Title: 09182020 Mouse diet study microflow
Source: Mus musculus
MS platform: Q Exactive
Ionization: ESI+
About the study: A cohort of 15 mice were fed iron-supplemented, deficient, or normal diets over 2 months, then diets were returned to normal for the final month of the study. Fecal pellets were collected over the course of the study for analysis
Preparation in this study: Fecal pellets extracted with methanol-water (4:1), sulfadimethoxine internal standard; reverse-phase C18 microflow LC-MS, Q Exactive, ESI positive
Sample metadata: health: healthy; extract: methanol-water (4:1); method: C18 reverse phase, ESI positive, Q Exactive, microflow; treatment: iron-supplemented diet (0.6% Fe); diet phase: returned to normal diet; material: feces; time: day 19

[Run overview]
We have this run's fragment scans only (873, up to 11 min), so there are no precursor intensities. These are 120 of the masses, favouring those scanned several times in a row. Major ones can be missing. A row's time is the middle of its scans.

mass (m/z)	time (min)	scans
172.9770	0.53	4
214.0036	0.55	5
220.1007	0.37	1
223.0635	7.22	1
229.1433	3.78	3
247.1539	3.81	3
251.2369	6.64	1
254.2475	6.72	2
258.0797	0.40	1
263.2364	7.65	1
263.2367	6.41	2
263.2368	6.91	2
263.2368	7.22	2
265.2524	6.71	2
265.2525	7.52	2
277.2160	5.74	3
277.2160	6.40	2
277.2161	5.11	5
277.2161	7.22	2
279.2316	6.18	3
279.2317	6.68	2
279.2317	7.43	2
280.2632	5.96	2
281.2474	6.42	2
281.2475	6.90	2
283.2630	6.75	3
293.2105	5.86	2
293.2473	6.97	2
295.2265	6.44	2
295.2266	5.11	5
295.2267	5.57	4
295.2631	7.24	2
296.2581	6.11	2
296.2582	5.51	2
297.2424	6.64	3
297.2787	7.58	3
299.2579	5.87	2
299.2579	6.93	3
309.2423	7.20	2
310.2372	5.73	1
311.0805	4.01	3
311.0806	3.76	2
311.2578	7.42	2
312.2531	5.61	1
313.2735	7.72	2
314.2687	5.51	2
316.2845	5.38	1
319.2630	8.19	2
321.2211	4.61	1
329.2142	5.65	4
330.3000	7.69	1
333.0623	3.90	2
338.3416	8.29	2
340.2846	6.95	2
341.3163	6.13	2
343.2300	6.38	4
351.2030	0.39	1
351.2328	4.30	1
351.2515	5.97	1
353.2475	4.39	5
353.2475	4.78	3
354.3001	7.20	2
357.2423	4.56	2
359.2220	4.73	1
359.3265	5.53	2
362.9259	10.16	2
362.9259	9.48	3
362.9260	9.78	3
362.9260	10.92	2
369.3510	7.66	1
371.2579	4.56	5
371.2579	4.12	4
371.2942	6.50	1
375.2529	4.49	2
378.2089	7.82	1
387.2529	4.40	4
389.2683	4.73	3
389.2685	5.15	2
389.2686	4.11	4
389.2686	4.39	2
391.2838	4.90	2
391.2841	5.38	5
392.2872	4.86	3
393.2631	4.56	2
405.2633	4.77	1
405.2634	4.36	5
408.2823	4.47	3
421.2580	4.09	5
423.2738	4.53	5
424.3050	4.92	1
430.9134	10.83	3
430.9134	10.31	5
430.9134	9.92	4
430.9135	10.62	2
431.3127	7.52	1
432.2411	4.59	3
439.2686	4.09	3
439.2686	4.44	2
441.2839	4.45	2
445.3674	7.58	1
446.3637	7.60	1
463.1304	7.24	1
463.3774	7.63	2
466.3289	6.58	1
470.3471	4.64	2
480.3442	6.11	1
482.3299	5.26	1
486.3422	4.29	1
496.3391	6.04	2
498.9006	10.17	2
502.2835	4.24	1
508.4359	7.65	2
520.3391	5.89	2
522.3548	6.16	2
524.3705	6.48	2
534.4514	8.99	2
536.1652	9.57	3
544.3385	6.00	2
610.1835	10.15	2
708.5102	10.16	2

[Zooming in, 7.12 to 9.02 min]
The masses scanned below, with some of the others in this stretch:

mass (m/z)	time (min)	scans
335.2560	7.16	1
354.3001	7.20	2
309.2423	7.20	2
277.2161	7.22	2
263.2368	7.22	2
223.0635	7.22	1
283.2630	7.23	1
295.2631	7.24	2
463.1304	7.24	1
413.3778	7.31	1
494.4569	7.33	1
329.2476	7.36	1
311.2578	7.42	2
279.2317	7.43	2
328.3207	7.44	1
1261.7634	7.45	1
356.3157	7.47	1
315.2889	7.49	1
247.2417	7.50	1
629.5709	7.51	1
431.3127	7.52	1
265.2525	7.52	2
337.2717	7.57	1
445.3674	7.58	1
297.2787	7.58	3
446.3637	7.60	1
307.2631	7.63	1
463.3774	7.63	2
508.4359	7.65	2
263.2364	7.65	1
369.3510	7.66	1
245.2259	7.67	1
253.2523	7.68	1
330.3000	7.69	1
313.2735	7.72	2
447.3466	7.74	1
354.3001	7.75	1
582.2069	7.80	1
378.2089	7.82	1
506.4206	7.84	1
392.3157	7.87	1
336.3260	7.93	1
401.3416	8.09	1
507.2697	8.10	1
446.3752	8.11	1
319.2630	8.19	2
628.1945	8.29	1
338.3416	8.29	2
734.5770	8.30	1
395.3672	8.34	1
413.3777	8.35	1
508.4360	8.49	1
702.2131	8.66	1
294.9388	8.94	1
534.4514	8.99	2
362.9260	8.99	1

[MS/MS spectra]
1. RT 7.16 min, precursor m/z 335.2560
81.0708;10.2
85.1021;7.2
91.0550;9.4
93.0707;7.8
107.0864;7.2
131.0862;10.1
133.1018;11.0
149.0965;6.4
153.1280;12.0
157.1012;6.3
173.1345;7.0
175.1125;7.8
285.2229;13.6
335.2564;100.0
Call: Ion formula probably C19H36NaO3+. Another ion of the same compound would help confirm this. Confidence 0.90.
Annotated peaks:
  81.0708 = C6H9+
  85.1021 = C6H13+
  91.0550 = C7H7+
  93.0707 = C7H9+
  107.0864 = C8H11+
  131.0862 = C10H11+
  133.1018 = C10H13+
  149.0965 = C10H13O+
  153.1280 = C10H17O+
  335.2564 = precursor

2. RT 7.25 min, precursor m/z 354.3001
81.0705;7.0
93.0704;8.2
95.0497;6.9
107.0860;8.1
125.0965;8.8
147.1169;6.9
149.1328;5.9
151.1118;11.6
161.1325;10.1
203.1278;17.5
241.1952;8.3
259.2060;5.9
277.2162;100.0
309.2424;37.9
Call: Composition C21H40NO3+; not identified further. Confidence 0.97.
Annotated peaks:
  81.0705 = C6H9+
  93.0704 = C7H9+
  95.0497 = C6H7O+
  107.0860 = C8H11+
  125.0965 = C8H13O+
  147.1169 = C11H15+
  149.1328 = C11H17+
  151.1118 = C10H15O+
  161.1325 = C12H17+
  241.1952 = C18H25+
  259.2060 = C18H27O+
  277.2162 = C18H29O2+
  309.2424 = C19H33O3+

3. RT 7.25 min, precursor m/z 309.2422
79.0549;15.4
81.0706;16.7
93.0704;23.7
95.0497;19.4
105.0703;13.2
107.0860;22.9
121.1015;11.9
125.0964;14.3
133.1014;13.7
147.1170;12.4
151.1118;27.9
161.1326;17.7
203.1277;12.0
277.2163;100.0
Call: Composition C19H33O3+; not identified further. Confidence 1.00. Class: Fatty Acyls.
Annotated peaks:
  79.0549 = C6H7+
  81.0706 = C6H9+
  93.0704 = C7H9+
  95.0497 = C6H7O+
  105.0703 = C8H9+
  107.0860 = C8H11+
  125.0964 = C8H13O+
  133.1014 = C10H13+
  147.1170 = C11H15+
  151.1118 = C10H15O+
  161.1326 = C12H17+
  277.2163 = C18H29O2+

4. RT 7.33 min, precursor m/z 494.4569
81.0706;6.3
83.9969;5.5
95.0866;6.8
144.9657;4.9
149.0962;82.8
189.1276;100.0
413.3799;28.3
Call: Composition C31H60NO3+; not identified further. Confidence 0.96. Class: Prenol lipids.
Annotated peaks:
  81.0706 = C6H9+
  95.0866 = C7H11+
  149.0962 = C10H13O+
  189.1276 = C13H17O+
  413.3799 = C29H49O+

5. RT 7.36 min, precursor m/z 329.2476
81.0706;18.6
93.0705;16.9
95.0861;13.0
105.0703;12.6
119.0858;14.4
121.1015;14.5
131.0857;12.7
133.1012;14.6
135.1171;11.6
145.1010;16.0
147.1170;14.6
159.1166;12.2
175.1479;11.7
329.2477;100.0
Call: Composition C22H33O2+; not identified further. Confidence 1.00. Class: Fatty Acyls.
Annotated peaks:
  81.0706 = C6H9+
  93.0705 = C7H9+
  95.0861 = C7H11+
  105.0703 = C8H9+
  119.0858 = C9H11+
  131.0857 = C10H11+
  133.1012 = C10H13+
  145.1010 = C11H13+
  147.1170 = C11H15+
  159.1166 = C12H15+
  175.1479 = C13H19+
  329.2477 = precursor

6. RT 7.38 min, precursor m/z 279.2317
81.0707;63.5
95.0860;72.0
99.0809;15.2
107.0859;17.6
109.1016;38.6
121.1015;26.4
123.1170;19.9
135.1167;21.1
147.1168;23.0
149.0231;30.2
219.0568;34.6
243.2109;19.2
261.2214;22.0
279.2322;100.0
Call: Composition C18H31O2+; not identified further. May be an in-source fragment. Confidence 1.00.
Annotated peaks:
  81.0707 = C6H9+
  95.0860 = C7H11+
  99.0809 = C6H11O+
  107.0859 = C8H11+
  109.1016 = C8H13+
  123.1170 = C9H15+
  147.1168 = C11H15+
  243.2109 = C18H27+
  261.2214 = C18H29O+
  279.2322 = precursor

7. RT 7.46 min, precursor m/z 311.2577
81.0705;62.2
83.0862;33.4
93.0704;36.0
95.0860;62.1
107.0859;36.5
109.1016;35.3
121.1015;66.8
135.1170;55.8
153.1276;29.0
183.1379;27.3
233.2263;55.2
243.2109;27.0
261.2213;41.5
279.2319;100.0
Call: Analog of FA 18:2;O; mass difference +14.0157, +CH2. That gives C19H34O3 ([M+H]+). Suggests one more CH2 (methylated form or homolog). The formula is firmer than the structure.
Annotated peaks:
  81.0705 = C6H9+
  83.0862 = C6H11+
  93.0704 = C7H9+
  95.0860 = C7H11+
  107.0859 = C8H11+
  109.1016 = C8H13+
  153.1276 = C10H17O+
  233.2263 = C17H29+
  243.2109 = C18H27+
  261.2213 = C18H29O+
  279.2319 = C18H31O2+

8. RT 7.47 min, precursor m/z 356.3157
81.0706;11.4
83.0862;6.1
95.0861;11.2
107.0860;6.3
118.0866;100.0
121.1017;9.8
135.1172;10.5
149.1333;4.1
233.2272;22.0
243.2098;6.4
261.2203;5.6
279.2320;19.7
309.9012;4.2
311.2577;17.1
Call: Ion C21H42NO3+, likely [M+H]+ of C21H41NO3; structure open. Confidence 0.92. Class: Carboxylic acids and derivatives.
Annotated peaks:
  81.0706 = C6H9+
  83.0862 = C6H11+
  95.0861 = C7H11+
  107.0860 = C8H11+
  118.0866 = C5H12NO2+
  149.1333 = C11H17+
  279.2320 = C18H31O2+
Ranked candidates for C21H41NO3 [M+H]+:
  0.22 N-Palmitoyl valine, CCCCCCCCCCCCCCCC(=O)NC(C(=O)O)C(C)C
  0.78 other

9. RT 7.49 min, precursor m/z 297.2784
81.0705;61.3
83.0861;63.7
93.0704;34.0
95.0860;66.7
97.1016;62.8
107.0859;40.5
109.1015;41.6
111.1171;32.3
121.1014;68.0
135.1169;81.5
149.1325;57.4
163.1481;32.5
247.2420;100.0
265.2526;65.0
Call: Composition C19H37O2+; not identified further. Confidence 1.00. Class: Fatty Acyls.
Annotated peaks:
  81.0705 = C6H9+
  83.0861 = C6H11+
  93.0704 = C7H9+
  95.0860 = C7H11+
  97.1016 = C7H13+
  107.0859 = C8H11+
  109.1015 = C8H13+
  111.1171 = C8H15+
  149.1325 = C11H17+
  163.1481 = C12H19+
  247.2420 = C18H31+
  265.2526 = C18H33O+

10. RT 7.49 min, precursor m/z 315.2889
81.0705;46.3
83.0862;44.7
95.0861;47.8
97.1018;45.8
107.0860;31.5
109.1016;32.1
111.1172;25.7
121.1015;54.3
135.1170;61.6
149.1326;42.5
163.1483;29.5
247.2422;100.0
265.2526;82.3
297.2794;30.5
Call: Ion C19H39O3+, likely [M+H]+ of C19H38O3; structure open. Confidence 0.97. Class: Fatty Acyls.
Annotated peaks:
  81.0705 = C6H9+
  83.0862 = C6H11+
  95.0861 = C7H11+
  97.1018 = C7H13+
  107.0860 = C8H11+
  109.1016 = C8H13+
  111.1172 = C8H15+
  149.1326 = C11H17+
  163.1483 = C12H19+
  247.2422 = C18H31+
  265.2526 = C18H33O+
  297.2794 = C19H37O2+

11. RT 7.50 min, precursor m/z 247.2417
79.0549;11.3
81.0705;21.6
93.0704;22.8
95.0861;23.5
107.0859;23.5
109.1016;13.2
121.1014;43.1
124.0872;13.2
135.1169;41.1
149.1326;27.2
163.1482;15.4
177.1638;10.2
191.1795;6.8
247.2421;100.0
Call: Composition C18H31+; not identified further. Confidence 1.00.
Annotated peaks:
  79.0549 = C6H7+
  81.0705 = C6H9+
  93.0704 = C7H9+
  95.0861 = C7H11+
  107.0859 = C8H11+
  109.1016 = C8H13+
  149.1326 = C11H17+
  163.1482 = C12H19+
  177.1638 = C13H21+
  191.1795 = C14H23+
  247.2421 = precursor

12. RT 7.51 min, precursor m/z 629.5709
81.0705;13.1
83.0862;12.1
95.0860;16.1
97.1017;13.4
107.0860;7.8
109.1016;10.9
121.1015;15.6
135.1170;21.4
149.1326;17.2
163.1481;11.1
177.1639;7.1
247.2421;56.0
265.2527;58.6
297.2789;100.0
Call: Elutes with scan 10, and together they fit one molecule, C19H38O3, as [M+H]+ there and [2M+H]+ here. So this ion is probably C38H77O6+.
Annotated peaks:
  81.0705 = C6H9+
  83.0862 = C6H11+
  95.0860 = C7H11+
  97.1017 = C7H13+
  107.0860 = C8H11+
  109.1016 = C8H13+
  149.1326 = C11H17+
  163.1481 = C12H19+
  177.1639 = C13H21+
  247.2421 = C18H31+
  265.2527 = C18H33O+
  297.2789 = C19H37O2+

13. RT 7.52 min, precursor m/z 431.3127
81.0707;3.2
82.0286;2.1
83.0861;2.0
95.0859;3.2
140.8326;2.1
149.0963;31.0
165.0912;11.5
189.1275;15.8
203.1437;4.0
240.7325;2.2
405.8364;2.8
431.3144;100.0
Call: Ion formula probably C25H44NaO4+. Another ion of the same compound would help confirm this. Confidence 0.62.
Annotated peaks:
  81.0707 = C6H9+
  83.0861 = C6H11+
  95.0859 = C7H11+
  149.0963 = C10H13O+
  165.0912 = C10H13O2+
  189.1275 = C13H17O+
  203.1437 = C14H19O+
  431.3144 = precursor

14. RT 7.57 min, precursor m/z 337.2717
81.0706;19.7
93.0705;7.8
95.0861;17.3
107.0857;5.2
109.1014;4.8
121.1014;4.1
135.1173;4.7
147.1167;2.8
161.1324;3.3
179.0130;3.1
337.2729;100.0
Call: Comes out with scan 10, and together they fit one molecule, C19H38O3, as [M+H]+ there and [M+Na]+ here. Without that clue: A weak lead: MG 18:2, C21H38O4, [M+H-H2O]+. Confidence 0.54.
Annotated peaks:
  81.0706 = C6H9+
  93.0705 = C7H9+
  95.0861 = C7H11+
  107.0857 = C8H11+
  109.1014 = C8H13+
  147.1167 = C11H15+
  161.1324 = C12H17+
  337.2729 = precursor

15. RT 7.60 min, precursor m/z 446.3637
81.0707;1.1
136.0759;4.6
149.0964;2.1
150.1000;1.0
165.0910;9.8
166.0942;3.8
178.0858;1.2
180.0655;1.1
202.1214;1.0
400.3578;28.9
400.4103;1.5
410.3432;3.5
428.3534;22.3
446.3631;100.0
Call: Composition C28H48NO3+; not identified further. Confidence 0.92.
Annotated peaks:
  136.0759 = C8H10NO+
  149.0964 = C10H13O+
  165.0910 = C10H13O2+
  178.0858 = C10H12NO2+
  400.3578 = C27H46NO+
  410.3432 = C28H44NO+
  428.3534 = C28H46NO2+
  446.3631 = precursor

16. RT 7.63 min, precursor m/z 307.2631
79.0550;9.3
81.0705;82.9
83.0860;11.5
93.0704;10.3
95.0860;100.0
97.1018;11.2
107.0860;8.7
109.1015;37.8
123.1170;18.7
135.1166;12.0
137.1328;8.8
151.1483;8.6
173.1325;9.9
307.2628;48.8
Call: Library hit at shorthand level: FA 20:3 | C20H34O2 | [M+H]+. Double-bond position and branching are not determined. Class: fatty acid.
Annotated peaks:
  79.0550 = C6H7+
  81.0705 = C6H9+
  83.0860 = C6H11+
  93.0704 = C7H9+
  95.0860 = C7H11+
  97.1018 = C7H13+
  107.0860 = C8H11+
  109.1015 = C8H13+
  123.1170 = C9H15+
  137.1328 = C10H17+
  151.1483 = C11H19+
  307.2628 = precursor

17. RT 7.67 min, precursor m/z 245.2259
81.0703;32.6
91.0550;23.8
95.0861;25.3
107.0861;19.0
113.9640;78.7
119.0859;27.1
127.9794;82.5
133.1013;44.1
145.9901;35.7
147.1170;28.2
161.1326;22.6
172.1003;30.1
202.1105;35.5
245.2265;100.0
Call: Composition C18H29+; not identified further. Another ion of the same compound would help confirm this.

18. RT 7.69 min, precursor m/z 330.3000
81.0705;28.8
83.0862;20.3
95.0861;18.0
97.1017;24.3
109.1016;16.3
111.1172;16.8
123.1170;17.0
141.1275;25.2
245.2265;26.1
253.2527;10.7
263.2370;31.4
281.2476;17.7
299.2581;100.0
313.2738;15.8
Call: Composition C19H40NO3+; not identified further. Confidence 0.98. Class: Fatty Acyls.
Annotated peaks:
  81.0705 = C6H9+
  83.0862 = C6H11+
  95.0861 = C7H11+
  97.1017 = C7H13+
  109.1016 = C8H13+
  111.1172 = C8H15+
  123.1170 = C9H15+
  141.1275 = C9H17O+
  245.2265 = C18H29+
  253.2527 = C17H33O+
  263.2370 = C18H31O+
  281.2476 = C18H33O2+
  299.2581 = C18H35O3+
  313.2738 = C19H37O3+

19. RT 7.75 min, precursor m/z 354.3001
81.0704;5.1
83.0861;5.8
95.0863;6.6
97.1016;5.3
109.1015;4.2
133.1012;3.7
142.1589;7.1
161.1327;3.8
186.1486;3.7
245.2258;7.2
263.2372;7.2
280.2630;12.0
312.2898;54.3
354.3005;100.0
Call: Composition C21H40NO3+; not identified further. Confidence 0.98.
Annotated peaks:
  81.0704 = C6H9+
  83.0861 = C6H11+
  95.0863 = C7H11+
  97.1016 = C7H13+
  109.1015 = C8H13+
  133.1012 = C10H13+
  142.1589 = C9H20N+
  161.1327 = C12H17+
  186.1486 = C10H20NO2+
  263.2372 = C18H31O+
  312.2898 = C19H38NO2+
  354.3005 = precursor

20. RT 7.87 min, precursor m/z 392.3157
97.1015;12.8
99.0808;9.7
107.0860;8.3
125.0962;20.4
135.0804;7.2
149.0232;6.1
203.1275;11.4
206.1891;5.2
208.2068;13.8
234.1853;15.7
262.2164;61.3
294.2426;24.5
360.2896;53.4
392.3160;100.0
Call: Composition C24H42NO3+; not identified further. Confidence 0.94.
Annotated peaks:
  97.1015 = C7H13+
  99.0808 = C6H11O+
  107.0860 = C8H11+
  125.0962 = C8H13O+
  135.0804 = C9H11O+
  149.0232 = C8H5O3+
  208.2068 = C14H26N+
  234.1853 = C15H24NO+
  262.2164 = C17H28NO+
  294.2426 = C18H32NO2+
  360.2896 = C23H38NO2+
  392.3160 = precursor

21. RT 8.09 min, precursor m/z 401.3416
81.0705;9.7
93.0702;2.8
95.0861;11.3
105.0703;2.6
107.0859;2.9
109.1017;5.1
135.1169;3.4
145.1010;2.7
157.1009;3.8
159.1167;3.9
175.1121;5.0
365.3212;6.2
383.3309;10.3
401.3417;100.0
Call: Level 2: 7-Oxocholesterol | C27H44O2 | [M+H]+ | CC(C)CCCC(C)C1CCC2C3C(=O)C=C4CC(O)CCC4(C)C3CCC12C The spectrum does not separate it from Calcidiol (C=C1CCC(O)CC1=CC=C1CCCC2(C)C1CCC2C(C)CCCC(C)(C)O). (Steroids and steroid derivatives).
Annotated peaks:
  81.0705 = C6H9+
  93.0702 = C7H9+
  95.0861 = C7H11+
  105.0703 = C8H9+
  107.0859 = C8H11+
  109.1017 = C8H13+
  145.1010 = C11H13+
  157.1009 = C12H13+
  159.1167 = C12H15+
  175.1121 = C12H15O+
  365.3212 = C27H41+
  383.3309 = C27H43O+
  401.3417 = precursor

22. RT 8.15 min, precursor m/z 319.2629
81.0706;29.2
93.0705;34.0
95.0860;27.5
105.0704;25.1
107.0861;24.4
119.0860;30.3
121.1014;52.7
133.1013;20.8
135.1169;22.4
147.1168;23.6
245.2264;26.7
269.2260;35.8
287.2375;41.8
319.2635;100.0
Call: A weak lead: FA 20:4 methyl ester, C21H34O2, [M+H]+. Confidence 0.55.
Annotated peaks:
  81.0706 = C6H9+
  93.0705 = C7H9+
  95.0860 = C7H11+
  105.0704 = C8H9+
  107.0861 = C8H11+
  119.0860 = C9H11+
  133.1013 = C10H13+
  147.1168 = C11H15+
  245.2264 = C18H29+
  287.2375 = C20H31O+
  319.2635 = precursor

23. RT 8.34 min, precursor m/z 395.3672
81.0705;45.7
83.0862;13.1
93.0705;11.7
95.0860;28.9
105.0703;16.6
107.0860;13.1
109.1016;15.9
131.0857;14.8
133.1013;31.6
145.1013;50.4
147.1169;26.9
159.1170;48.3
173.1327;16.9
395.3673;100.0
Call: Ion formula probably C29H47+. Confidence 0.88. Class: Steroids and steroid derivatives.
Annotated peaks:
  81.0705 = C6H9+
  83.0862 = C6H11+
  93.0705 = C7H9+
  95.0860 = C7H11+
  105.0703 = C8H9+
  107.0860 = C8H11+
  109.1016 = C8H13+
  131.0857 = C10H11+
  133.1013 = C10H13+
  145.1013 = C11H13+
  147.1169 = C11H15+
  159.1170 = C12H15+
  173.1327 = C13H17+
  395.3673 = precursor

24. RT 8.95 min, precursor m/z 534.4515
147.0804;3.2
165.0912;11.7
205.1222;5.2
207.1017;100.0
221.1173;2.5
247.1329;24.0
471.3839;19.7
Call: Composition C33H60NO4+; not identified further. Confidence 0.99. Class: Prenol lipids.
Annotated peaks:
  165.0912 = C10H13O2+
  205.1222 = C13H17O2+
  207.1017 = C12H15O3+
  247.1329 = C15H19O3+
  471.3839 = C31H51O3+

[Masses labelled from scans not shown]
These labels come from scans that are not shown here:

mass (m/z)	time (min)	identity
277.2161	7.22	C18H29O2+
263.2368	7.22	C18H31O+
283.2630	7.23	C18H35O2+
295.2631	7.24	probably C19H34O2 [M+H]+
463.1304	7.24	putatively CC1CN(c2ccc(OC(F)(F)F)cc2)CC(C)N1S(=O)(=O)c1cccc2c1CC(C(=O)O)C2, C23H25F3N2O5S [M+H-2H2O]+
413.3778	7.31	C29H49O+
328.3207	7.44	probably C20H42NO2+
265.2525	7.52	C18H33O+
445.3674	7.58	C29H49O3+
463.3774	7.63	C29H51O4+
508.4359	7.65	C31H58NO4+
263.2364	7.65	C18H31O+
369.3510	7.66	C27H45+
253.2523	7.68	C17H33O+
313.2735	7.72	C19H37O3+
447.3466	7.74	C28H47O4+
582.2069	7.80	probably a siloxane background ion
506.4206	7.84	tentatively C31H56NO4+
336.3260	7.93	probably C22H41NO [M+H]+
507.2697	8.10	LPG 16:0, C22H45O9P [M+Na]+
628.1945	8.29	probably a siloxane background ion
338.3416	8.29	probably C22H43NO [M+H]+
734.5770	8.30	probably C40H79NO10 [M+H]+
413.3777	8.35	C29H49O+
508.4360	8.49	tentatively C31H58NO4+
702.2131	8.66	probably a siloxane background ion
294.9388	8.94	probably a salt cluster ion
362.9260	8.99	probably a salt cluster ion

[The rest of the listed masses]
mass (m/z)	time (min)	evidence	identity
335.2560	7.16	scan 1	tentatively C19H36NaO3+
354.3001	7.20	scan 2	C21H40NO3+
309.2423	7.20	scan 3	C19H33O3+
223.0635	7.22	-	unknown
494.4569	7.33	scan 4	C31H60NO3+
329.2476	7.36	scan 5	C22H33O2+
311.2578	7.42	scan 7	probably C19H34O3 [M+H]+
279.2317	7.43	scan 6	C18H31O2+
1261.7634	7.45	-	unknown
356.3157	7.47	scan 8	probably C21H41NO3 [M+H]+
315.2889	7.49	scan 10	probably C19H38O3 [M+H]+
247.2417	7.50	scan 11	C18H31+
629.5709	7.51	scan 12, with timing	probably [2M+H]+ of the molecule that gives 315.2889 (C19H38O3)
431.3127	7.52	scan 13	tentatively C25H44NaO4+
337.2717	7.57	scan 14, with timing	tentatively MG 18:2, C21H38O4 [M+H-H2O]+, though it may just be [M+Na]+ of the molecule that gives 315.2889 (C19H38O3)
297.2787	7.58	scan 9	C19H37O2+
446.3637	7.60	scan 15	C28H48NO3+
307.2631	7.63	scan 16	putatively FA 20:3, C20H34O2 [M+H]+
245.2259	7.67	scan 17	probably C18H29+
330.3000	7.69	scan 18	C19H40NO3+
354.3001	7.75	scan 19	C21H40NO3+
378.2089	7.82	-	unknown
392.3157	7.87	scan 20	C24H42NO3+
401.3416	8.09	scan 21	putatively 7-Oxocholesterol or an isomer, C27H44O2 [M+H]+
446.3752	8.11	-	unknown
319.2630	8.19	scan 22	tentatively FA 20:4 methyl ester, C21H34O2 [M+H]+
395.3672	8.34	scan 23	tentatively C29H47+
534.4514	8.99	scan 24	C33H60NO4+

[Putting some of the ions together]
- At 7.49 min, 2 masses probably come from one molecule, C19H38O3: 315.2889 [M+H]+ and 629.5709 [2M+H]+.